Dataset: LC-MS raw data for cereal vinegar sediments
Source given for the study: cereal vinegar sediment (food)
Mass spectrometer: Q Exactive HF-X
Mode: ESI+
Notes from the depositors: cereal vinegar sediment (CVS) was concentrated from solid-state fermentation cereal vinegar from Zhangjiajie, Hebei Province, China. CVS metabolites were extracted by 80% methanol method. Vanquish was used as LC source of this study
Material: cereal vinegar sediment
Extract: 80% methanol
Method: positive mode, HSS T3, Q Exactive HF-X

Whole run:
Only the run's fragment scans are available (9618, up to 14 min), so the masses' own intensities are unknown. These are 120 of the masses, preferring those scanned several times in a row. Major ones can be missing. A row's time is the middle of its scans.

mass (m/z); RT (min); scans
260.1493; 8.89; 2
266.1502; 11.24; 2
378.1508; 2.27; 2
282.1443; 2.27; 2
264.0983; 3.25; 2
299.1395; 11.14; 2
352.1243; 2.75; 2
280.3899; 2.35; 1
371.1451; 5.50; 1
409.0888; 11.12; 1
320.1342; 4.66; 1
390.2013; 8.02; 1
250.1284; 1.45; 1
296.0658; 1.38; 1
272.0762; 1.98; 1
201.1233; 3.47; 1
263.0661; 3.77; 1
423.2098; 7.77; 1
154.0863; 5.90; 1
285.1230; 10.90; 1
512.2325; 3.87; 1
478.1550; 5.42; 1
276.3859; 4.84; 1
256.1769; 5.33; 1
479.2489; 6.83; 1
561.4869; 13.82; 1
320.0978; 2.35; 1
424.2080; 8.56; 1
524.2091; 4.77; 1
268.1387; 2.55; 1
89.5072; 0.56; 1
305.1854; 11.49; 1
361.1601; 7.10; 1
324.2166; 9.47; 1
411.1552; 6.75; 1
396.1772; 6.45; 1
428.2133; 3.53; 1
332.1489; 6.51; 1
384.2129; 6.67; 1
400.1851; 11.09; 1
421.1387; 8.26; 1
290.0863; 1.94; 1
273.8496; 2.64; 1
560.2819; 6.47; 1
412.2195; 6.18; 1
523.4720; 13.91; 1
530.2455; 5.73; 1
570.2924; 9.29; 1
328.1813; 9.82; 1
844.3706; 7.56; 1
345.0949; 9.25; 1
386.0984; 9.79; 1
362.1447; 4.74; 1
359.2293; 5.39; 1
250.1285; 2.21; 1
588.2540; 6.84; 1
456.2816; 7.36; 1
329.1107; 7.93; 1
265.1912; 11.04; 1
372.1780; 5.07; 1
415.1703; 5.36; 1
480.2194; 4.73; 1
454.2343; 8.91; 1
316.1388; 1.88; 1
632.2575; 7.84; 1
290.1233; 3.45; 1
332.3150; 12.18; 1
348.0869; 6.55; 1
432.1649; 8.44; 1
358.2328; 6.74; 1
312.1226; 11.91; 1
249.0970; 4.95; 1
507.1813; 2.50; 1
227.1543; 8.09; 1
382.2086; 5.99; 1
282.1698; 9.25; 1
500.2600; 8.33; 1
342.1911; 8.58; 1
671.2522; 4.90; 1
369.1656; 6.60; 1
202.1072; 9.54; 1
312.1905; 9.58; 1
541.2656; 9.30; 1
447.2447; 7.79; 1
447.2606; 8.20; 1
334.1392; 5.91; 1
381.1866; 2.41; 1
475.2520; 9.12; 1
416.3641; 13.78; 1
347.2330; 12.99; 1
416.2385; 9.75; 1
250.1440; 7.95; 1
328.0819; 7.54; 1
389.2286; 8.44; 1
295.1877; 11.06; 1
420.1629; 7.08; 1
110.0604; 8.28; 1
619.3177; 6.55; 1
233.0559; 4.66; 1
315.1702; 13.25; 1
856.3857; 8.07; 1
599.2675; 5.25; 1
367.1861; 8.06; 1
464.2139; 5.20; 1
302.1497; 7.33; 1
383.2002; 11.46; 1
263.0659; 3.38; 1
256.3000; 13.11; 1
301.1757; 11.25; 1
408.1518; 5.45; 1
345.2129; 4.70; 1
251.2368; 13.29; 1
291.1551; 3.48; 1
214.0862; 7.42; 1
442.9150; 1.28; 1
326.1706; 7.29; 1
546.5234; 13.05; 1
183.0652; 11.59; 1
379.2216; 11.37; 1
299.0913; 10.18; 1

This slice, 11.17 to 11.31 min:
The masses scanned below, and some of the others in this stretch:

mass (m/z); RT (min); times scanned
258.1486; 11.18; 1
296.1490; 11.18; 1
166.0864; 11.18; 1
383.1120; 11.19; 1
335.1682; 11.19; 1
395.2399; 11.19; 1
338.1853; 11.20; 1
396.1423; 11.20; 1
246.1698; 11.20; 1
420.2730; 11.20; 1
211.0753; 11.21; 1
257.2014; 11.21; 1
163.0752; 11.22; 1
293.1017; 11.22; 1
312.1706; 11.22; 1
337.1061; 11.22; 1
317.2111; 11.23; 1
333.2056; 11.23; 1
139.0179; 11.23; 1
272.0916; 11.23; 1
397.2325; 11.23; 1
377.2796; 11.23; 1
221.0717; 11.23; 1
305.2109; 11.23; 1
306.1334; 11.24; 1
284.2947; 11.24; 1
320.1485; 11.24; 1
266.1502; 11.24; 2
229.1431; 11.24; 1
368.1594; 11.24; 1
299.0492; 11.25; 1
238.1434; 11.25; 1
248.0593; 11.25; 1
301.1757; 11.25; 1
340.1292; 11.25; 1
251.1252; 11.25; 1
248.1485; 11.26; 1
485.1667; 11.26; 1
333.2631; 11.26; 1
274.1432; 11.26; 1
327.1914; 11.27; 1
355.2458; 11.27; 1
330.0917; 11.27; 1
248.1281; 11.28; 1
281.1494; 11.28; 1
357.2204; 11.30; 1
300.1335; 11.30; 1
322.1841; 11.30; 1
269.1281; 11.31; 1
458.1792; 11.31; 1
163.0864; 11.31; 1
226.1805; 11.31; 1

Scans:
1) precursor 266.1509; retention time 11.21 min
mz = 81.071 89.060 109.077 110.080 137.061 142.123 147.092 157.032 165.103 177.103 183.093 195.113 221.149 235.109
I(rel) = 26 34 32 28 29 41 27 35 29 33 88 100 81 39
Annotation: C13H20N3O3+; most likely C13H19N3O3 as [M+H]+. No structure assigned. A better scan would help confirm this.
Peaks: m/z 235.109 C12H15N2O3+ (CH5N lost); m/z 195.113 C10H15N2O2+ (C3H5NO lost); m/z 183.093 C12H11N2+; m/z 177.103 C10H13N2O+ (C3H7NO2 lost); m/z 165.103 C9H13N2O+; m/z 147.092 C9H11N2+; m/z 142.123 C8H16NO+; m/z 137.061 C8H9O2+; m/z 109.077 C6H9N2+; m/z 81.071 C6H9+

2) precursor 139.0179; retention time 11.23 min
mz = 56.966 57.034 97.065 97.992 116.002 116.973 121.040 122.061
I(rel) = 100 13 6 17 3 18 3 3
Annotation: Likely calcium adduct ion: CaC4H7N2O+.

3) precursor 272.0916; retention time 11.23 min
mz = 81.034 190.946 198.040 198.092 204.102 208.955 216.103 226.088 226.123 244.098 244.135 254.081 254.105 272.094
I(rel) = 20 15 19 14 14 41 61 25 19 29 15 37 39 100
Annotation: Tentative composition C15H14NO4+.

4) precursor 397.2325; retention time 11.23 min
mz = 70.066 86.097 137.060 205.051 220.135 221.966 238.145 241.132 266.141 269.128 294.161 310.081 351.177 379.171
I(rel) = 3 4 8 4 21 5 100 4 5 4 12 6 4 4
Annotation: No confident match or formula.

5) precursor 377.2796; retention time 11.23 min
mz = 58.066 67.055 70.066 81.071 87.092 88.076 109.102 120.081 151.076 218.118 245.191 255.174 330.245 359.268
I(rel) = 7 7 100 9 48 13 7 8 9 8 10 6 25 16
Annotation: The ion is C22H37N2O3+.
Peaks: m/z 330.245 C21H32NO2+ (CH5NO lost); m/z 245.191 C17H25O+; m/z 218.118 C13H16NO2+; m/z 151.076 C9H11O2+; m/z 120.081 C8H10N+; m/z 109.102 C8H13+; m/z 88.076 C4H10NO+; m/z 87.092 C4H11N2+; m/z 81.071 C6H9+; m/z 70.066 C4H8N+; m/z 67.055 C5H7+; m/z 58.066 C3H8N+

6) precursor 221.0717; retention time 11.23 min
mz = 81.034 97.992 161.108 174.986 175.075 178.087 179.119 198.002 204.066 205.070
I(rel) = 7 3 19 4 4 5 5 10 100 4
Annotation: Low-mass fragments fit 81.034 C5H5O+.

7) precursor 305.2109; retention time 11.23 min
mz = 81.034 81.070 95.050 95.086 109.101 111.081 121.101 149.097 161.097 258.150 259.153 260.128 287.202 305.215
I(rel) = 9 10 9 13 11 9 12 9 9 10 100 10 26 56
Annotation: Neutral losses: H2O to 287.202. Low-mass fragments fit 149.097 C10H13O+, 121.101 C9H13+, 111.081 C7H11O+, 109.101 C8H13+, 95.086 C7H11+, 95.050 C6H7O+, 81.070 C6H9+, 81.034 C5H5O+.

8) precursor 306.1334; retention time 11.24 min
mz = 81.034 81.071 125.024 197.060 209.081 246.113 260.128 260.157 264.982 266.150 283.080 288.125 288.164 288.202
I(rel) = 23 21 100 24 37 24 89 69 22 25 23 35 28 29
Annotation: The ion is C16H20NO5+.

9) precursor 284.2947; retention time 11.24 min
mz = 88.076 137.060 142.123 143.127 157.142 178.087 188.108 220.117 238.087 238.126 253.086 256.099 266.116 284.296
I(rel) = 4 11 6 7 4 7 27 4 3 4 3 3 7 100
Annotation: Low-mass fragments fit 142.123 C8H16NO+, 88.076 C4H10NO+.

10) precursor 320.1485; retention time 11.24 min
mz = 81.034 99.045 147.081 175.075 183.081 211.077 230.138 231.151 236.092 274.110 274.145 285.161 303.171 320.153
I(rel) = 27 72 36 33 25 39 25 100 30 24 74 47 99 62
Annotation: Neutral losses: CH2O2 to 274.145. Low-mass fragments fit 99.045 C5H7O2+, 81.034 C5H5O+.

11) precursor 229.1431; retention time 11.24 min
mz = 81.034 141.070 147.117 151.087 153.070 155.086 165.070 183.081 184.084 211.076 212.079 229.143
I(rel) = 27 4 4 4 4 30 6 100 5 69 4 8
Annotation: Tentative composition C12H21O4+. Another ion of the same compound would help confirm this. Some main peaks are unassigned, so the spectrum may be mixed.

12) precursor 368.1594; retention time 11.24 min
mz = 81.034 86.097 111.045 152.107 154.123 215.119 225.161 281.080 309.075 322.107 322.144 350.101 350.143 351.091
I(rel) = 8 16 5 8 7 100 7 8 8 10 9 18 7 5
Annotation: Low-mass fragments fit 154.123 C9H16NO+, 86.097 C5H12N+, 81.034 C5H5O+.

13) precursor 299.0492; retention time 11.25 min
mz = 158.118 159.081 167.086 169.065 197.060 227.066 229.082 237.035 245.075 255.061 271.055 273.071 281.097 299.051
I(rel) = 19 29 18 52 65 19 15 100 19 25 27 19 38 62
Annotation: Formula candidates: C15H11N2O3S+ 0.30. Neutral losses: CO to 271.055, CO2 to 255.061.

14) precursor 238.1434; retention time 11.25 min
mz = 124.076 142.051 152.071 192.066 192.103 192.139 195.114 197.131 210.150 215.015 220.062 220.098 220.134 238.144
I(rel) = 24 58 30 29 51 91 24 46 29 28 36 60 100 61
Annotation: The ion is C13H20NO3+.
Peaks: m/z 238.144 precursor; m/z 220.134 C13H18NO2+ (H2O lost); m/z 210.150 C12H20NO2+ (CO lost); m/z 192.139 C12H18NO+ (CH2O2 lost); m/z 192.103 C11H14NO2+ (C2H6O lost); m/z 152.071 C8H10NO2+ (C5H10O lost); m/z 142.051 C6H8NO3+ (C7H12 lost); m/z 124.076 C7H10NO+

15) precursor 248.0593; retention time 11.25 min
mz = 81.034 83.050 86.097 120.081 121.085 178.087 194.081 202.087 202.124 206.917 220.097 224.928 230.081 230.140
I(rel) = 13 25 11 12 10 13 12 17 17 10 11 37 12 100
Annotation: Low-mass fragments fit 120.081 C8H10N+, 86.097 C5H12N+, 83.050 C5H7O+, 81.034 C5H5O+.

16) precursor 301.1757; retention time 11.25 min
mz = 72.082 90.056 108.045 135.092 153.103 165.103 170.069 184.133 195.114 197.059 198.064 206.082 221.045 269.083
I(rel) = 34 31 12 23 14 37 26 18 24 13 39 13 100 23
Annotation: Tentative composition C14H25N2O5+. The call may need more than this one scan.
Peaks: m/z 206.082 C11H12NO3+; m/z 198.064 C8H10N2O4+•; m/z 195.114 C10H15N2O2+; m/z 184.133 C10H18NO2+; m/z 170.069 C7H10N2O3+•; m/z 165.103 C9H13N2O+; m/z 153.103 C8H13N2O+; m/z 135.092 C8H11N2+; m/z 108.045 C6H6NO+; m/z 90.056 C3H8NO2+; m/z 72.082 C4H10N+

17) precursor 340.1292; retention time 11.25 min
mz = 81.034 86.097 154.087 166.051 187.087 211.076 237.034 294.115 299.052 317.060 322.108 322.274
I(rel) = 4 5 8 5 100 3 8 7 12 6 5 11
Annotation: Formula candidates: C18H18N3O4+ 0.79. If right, neutral C18H17N3O4, [M+H]+. If C18H18N3O4+: peaks explained: 187.087 C11H11N2O+, 166.051 C8H8NO3+, 154.087 C8H12NO2+.

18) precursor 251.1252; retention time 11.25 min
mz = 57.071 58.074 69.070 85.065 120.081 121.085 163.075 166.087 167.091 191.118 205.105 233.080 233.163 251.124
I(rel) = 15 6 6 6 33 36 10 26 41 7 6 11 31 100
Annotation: Low-mass fragments fit 120.081 C8H10N+, 85.065 C5H9O+, 69.070 C5H9+, 57.071 C4H9+.

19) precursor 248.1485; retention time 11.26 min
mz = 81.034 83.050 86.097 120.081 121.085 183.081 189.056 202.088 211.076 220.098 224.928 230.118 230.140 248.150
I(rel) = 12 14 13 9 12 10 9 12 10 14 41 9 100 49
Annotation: Neutral losses: H2O to 230.140, C6H10O5 to 86.097. Low-mass fragments fit 120.081 C8H10N+, 86.097 C5H12N+, 83.050 C5H7O+.

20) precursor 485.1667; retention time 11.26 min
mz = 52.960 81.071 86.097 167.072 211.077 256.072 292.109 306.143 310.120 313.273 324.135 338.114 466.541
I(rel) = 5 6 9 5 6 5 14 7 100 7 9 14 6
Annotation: Low-mass fragments fit 86.097 C5H12N+, 81.071 C6H9+.

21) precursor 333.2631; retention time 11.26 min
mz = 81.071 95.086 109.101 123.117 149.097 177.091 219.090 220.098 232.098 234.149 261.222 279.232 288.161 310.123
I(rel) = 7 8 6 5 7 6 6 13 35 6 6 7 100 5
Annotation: Tentative composition C18H37O5+. Another ion of the same compound would help confirm this. Some main peaks are unassigned, so the spectrum may be mixed.

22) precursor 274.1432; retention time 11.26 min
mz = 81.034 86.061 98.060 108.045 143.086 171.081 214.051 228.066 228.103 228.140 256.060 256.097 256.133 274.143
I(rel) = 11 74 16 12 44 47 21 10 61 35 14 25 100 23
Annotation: The ion is C16H20NO3+.
Peaks: m/z 274.143 precursor; m/z 256.133 C16H18NO2+ (H2O lost); m/z 228.140 C15H18NO+ (CH2O2 lost); m/z 228.103 C14H14NO2+ (C2H6O lost); m/z 171.081 C12H11O+; m/z 143.086 C11H11+; m/z 108.045 C6H6NO+; m/z 98.060 C5H8NO+; m/z 86.061 C4H8NO+; m/z 81.034 C5H5O+

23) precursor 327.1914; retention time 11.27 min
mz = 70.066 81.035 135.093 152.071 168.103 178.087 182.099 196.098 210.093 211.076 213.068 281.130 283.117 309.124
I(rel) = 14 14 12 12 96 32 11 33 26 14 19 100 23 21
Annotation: Low-mass fragments fit 152.071 C8H10NO2+, 135.093 C8H11N2+.

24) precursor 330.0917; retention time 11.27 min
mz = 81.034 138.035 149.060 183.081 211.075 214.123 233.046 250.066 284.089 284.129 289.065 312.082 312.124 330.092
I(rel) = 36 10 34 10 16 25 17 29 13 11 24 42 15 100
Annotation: Likely calcium adduct ion: CaC12H22N2O4S+.

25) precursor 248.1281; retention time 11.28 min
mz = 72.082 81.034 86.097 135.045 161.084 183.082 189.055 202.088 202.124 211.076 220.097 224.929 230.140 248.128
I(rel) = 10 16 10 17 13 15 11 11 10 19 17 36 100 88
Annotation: Neutral losses: C2H4 to 220.097, CH2O2 to 202.124, C2H6O to 202.088, C3H9N to 189.055. Low-mass fragments fit 86.097 C5H12N+, 81.034 C5H5O+, 72.082 C4H10N+.

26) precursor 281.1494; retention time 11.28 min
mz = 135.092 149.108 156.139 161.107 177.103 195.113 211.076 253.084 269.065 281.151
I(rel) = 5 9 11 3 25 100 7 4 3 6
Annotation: Tentative composition C14H21N2O4+.
Peaks: m/z 281.151 precursor; m/z 195.113 C10H15N2O2+ (C4H6O2 lost); m/z 177.103 C10H13N2O+; m/z 156.139 C9H18NO+; m/z 149.108 C9H13N2+; m/z 135.092 C8H11N2+

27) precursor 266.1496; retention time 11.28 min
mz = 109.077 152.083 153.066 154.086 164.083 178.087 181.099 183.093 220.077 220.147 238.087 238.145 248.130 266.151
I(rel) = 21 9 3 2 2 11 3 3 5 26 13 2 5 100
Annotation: C13H20N3O3+; most likely C13H19N3O3 as [M+H]+. No structure assigned.
Peaks: m/z 266.151 precursor; m/z 183.093 C12H11N2+; m/z 181.099 C9H13N2O2+ (C4H7NO lost); m/z 178.087 C10H12NO2+ (C3H8N2O lost); m/z 164.083 C8H10N3O+; m/z 153.066 C7H9N2O2+; m/z 152.083 C7H10N3O+; m/z 109.077 C6H9N2+

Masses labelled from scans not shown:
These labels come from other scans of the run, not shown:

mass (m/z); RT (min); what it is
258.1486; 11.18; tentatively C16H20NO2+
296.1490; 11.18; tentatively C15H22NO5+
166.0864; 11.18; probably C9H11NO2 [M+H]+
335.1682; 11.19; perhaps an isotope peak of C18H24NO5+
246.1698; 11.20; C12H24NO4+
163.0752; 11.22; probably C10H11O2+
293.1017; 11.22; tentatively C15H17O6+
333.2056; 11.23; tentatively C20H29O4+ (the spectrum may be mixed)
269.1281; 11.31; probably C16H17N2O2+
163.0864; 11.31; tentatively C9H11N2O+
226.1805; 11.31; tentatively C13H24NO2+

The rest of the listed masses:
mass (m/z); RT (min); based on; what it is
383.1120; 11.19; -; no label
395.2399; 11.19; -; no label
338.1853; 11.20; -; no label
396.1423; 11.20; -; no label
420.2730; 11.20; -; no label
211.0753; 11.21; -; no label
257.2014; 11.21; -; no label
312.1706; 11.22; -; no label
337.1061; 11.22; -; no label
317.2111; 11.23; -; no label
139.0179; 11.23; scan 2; probably a calcium adduct ion
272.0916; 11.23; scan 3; tentatively C15H14NO4+
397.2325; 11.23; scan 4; no label
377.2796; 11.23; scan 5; C22H37N2O3+
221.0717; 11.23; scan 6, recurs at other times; no label (perhaps background, or a peak's tail)
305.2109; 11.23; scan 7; no label
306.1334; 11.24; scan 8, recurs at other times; probably C16H20NO5+ (perhaps background, or a peak's tail)
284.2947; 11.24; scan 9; no label
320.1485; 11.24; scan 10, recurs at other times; no label (perhaps background, or a peak's tail)
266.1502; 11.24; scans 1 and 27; probably C13H19N3O3 [M+H]+
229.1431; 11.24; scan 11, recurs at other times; tentatively C12H21O4+ (the spectrum may be mixed) (perhaps background, or a peak's tail)
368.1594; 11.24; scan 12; no label
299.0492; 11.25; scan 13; no label
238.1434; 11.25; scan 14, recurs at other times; C13H20NO3+ (perhaps background, or a peak's tail)
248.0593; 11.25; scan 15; no label
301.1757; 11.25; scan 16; tentatively C14H25N2O5+
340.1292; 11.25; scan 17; no label
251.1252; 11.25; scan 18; no label
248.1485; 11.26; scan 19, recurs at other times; no label (perhaps background, or a peak's tail)
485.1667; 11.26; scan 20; no label
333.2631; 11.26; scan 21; tentatively C18H37O5+ (the spectrum may be mixed)
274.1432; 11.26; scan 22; C16H20NO3+
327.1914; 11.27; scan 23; no label
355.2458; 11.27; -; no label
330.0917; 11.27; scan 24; probably a calcium adduct ion
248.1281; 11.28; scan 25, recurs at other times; no label (perhaps background, or a peak's tail)
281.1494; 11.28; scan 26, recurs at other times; tentatively C14H21N2O4+ (perhaps background, or a peak's tail)
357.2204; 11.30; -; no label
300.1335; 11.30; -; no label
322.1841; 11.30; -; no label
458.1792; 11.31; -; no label